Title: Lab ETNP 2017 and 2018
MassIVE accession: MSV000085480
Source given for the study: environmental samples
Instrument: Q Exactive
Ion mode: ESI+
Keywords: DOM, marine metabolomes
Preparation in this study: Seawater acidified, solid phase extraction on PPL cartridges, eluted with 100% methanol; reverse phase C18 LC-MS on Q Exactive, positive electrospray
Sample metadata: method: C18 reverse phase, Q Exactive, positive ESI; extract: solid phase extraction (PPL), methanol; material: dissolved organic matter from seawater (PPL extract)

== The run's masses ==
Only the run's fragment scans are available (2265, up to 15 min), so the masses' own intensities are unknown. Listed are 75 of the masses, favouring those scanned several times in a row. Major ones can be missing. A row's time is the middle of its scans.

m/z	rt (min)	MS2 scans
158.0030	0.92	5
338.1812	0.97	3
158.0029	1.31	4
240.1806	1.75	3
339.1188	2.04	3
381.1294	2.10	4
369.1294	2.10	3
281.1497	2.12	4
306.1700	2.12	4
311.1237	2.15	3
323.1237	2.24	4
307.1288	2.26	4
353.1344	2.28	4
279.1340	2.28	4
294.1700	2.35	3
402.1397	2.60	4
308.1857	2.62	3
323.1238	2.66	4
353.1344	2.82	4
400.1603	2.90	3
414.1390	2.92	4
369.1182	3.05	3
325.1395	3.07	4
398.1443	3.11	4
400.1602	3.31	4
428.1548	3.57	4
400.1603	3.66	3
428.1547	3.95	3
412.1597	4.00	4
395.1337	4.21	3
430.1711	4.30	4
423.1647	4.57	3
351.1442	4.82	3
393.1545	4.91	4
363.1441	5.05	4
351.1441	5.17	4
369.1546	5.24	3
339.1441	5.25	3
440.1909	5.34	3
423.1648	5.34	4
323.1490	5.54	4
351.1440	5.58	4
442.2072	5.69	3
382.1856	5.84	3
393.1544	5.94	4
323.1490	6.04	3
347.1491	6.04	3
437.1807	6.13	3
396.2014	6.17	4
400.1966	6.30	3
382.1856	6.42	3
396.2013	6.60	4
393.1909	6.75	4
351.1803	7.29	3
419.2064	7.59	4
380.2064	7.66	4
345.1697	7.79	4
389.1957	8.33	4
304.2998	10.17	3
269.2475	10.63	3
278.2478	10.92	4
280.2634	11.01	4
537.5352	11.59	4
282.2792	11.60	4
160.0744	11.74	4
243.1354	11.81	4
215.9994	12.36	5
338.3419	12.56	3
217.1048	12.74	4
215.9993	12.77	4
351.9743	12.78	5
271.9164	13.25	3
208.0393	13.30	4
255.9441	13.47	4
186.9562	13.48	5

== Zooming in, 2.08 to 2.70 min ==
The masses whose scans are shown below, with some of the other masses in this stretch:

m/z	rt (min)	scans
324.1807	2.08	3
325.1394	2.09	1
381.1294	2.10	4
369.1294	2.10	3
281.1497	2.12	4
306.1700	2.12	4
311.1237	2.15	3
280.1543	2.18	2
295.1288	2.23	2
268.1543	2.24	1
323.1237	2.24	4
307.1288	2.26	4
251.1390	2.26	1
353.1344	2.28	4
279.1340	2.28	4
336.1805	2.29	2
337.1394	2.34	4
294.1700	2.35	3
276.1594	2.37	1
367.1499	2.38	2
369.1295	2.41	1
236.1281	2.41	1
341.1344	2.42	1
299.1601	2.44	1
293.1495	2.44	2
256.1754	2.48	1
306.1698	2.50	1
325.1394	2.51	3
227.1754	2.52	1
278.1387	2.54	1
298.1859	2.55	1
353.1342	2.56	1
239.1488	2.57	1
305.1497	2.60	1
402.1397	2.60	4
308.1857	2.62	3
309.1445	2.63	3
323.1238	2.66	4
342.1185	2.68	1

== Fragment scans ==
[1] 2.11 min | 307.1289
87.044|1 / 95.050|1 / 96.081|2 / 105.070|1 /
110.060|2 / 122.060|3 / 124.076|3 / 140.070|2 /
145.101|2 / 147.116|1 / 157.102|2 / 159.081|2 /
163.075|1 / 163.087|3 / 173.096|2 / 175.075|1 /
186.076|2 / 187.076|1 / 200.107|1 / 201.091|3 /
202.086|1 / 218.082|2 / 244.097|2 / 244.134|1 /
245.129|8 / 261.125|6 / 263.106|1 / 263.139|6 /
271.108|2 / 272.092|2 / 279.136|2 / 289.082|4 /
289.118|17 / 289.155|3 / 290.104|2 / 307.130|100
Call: Composition C15H19N2O5+; not identified further.

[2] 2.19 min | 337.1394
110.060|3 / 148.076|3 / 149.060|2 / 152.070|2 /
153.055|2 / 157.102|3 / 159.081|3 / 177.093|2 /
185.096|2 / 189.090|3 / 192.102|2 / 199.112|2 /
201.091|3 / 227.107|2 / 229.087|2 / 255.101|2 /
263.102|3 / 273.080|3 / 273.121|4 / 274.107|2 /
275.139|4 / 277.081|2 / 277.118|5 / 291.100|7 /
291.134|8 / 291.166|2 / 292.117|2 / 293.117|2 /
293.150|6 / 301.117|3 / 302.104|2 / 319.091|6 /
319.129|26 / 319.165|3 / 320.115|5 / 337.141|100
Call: Best ion formula, uncertain: C16H21N2O6+.

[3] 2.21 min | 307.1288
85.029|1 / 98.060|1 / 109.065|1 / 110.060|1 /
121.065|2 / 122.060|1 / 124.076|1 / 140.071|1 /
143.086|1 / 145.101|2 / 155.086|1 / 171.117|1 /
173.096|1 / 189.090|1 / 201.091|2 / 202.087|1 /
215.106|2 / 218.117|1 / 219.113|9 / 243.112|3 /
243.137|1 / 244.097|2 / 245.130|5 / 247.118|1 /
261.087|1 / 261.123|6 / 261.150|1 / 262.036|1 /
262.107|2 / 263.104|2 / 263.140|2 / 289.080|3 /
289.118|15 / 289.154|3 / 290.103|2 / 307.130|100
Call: Composition C15H19N2O5+; not identified further.

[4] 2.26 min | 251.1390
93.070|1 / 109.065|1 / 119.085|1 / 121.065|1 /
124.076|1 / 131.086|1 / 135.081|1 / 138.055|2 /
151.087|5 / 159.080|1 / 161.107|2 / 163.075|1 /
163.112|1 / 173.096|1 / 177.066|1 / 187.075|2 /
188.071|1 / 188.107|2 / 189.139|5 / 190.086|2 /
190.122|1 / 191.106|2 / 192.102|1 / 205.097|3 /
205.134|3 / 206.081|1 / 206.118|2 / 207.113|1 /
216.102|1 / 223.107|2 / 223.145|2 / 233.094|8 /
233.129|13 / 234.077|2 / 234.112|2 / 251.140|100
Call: Composition C13H19N2O3+; not identified further.

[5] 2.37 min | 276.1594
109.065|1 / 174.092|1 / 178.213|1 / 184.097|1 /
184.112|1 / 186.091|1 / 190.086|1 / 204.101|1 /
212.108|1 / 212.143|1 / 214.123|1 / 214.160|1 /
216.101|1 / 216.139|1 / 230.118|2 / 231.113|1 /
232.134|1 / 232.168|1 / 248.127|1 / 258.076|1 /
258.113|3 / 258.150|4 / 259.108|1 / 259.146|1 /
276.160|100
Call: Composition C16H22NO3+; not identified further.
Ranked candidates for C16H21NO3 [M+H]+: 11% Annotine, CC12CC34C5CCCN3CC=CC4(O)C1CC5OC2=O; 4% O=C1CC2=C(CCCN3CCC4=CCC(O)CC423)CO1; 3% Annotinine, CC1CC23C4CCCN2CC2OC2C13C1CC4OC1=O; 82% not listed

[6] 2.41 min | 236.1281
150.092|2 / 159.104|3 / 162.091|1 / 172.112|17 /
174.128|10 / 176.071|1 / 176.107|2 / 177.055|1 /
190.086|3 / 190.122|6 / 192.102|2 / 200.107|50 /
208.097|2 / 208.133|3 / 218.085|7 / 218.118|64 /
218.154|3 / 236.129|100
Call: Ion C13H18NO3+, likely [M+H]+ of C13H17NO3; structure open.
Ranked candidates for C13H17NO3 [M+H]+: 8% Virosine B, O=C1C=C2CC3C(O)CC2(O1)C1CCCCN31; 4% O=C1C=C2CC(O)C3CC2(O1)C1CCCCN31; 88% not listed

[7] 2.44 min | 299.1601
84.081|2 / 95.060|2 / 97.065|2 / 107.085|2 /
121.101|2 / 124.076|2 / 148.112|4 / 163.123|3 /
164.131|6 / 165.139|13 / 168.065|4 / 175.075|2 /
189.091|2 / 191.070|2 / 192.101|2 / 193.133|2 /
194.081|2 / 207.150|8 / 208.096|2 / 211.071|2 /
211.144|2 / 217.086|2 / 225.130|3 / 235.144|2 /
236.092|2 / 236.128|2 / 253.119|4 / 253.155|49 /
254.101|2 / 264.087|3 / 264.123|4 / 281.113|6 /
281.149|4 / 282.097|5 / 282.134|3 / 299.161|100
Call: Composition C14H23N2O5+; not identified further.

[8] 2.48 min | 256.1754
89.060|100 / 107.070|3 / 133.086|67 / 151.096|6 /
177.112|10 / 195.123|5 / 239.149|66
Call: Best structure, with high confidence: pentaethylene glycol, OCCOCCOCCOCCOCCO (C10H22O6, [M+NH4]+).
Ranked candidates for C10H22O6 [M+NH4]+: 91% pentaethylene glycol, OCCOCCOCCOCCOCCO; 9% not listed

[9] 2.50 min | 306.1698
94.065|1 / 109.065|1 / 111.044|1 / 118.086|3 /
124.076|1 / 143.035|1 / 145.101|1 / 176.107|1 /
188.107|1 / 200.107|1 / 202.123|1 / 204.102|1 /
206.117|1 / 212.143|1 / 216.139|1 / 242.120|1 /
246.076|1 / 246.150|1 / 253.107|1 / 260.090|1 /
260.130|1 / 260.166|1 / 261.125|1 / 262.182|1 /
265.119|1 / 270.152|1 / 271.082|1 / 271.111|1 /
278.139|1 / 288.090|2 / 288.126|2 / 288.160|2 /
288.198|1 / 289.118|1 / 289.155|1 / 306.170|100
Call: Composition C17H24NO4+; not identified further.

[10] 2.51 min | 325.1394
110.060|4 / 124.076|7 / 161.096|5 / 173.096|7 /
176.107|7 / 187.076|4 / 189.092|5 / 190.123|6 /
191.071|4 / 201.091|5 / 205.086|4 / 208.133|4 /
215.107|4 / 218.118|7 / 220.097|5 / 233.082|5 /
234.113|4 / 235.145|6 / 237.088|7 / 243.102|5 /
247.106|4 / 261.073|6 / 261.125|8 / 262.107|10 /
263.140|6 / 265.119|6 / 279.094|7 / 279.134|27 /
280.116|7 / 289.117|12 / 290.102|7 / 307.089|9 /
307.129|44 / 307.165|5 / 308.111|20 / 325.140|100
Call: Composition C15H21N2O6+; not identified further.

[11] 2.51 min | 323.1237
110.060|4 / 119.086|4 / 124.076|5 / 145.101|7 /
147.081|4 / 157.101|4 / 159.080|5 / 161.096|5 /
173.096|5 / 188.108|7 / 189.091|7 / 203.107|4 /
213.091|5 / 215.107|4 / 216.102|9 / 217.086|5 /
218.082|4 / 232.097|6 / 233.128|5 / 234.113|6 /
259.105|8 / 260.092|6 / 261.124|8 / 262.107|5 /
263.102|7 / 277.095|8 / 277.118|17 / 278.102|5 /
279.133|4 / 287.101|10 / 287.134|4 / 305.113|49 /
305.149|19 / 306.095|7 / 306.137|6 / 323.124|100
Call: Composition C15H19N2O6+; not identified further.

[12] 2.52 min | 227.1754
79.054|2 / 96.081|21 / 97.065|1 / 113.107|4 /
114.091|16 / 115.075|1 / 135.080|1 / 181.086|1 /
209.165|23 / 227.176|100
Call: Composition C12H23N2O2+; not identified further.

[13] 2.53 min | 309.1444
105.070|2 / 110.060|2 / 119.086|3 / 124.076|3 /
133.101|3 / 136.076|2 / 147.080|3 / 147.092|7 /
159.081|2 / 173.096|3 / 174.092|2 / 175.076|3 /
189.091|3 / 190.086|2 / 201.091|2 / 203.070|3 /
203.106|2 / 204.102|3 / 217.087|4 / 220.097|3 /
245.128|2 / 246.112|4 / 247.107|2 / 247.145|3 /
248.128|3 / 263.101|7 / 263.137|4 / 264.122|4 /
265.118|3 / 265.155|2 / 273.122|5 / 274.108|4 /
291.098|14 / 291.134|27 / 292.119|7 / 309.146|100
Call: Composition C15H21N2O5+; not identified further.

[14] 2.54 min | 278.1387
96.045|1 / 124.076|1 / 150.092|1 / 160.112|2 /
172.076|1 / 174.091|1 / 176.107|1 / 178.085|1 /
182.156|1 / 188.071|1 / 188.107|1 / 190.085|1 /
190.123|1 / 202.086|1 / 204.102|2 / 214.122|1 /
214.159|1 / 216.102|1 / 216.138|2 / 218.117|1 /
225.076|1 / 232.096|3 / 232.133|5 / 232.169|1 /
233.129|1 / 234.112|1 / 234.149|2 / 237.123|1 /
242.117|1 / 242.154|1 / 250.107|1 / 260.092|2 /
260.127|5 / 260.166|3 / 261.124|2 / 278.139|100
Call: Composition C15H20NO4+; not identified further.

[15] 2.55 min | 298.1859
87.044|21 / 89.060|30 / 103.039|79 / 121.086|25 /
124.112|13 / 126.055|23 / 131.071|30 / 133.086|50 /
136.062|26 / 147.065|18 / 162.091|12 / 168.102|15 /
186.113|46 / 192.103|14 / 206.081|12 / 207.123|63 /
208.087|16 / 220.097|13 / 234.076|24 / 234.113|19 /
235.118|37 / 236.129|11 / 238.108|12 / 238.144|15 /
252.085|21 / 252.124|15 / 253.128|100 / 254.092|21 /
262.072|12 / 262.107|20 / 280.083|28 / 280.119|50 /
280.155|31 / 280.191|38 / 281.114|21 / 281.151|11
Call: Composition C12H28NO7+; not identified further.

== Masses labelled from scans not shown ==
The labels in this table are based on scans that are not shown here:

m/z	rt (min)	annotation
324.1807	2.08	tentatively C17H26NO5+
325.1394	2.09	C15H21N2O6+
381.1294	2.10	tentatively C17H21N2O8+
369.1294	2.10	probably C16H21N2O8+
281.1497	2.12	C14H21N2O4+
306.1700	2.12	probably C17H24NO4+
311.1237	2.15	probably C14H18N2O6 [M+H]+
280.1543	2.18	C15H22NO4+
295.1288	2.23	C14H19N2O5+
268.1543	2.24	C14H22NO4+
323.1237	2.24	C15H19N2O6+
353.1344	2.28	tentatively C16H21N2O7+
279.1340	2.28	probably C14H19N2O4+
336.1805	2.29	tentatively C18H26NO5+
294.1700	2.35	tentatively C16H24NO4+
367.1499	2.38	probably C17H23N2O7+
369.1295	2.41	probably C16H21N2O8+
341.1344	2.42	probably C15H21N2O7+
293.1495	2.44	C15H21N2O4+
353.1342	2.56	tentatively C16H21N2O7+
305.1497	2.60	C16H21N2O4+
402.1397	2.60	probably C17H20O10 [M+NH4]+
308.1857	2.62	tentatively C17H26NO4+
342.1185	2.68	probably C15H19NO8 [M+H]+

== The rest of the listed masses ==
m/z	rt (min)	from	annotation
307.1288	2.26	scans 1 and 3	C15H19N2O5+
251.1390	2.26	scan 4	C13H19N2O3+
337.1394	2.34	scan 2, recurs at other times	tentatively C16H21N2O6+ (perhaps background, or a peak's tail)
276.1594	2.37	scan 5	C16H22NO3+
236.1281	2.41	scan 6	probably C13H17NO3 [M+H]+
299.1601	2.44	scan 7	C14H23N2O5+
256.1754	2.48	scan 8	pentaethylene glycol, C10H22O6 [M+NH4]+, usually a lab contaminant
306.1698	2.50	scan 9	C17H24NO4+
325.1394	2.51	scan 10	C15H21N2O6+
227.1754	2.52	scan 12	C12H23N2O2+
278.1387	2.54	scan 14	C15H20NO4+
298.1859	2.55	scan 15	C12H28NO7+
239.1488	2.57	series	probably a PEG-type polymer or detergent, in a series 44.026 Da apart in neutral mass
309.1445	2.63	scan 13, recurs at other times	C15H21N2O5+ (perhaps background, or a peak's tail)
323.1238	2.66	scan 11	C15H19N2O6+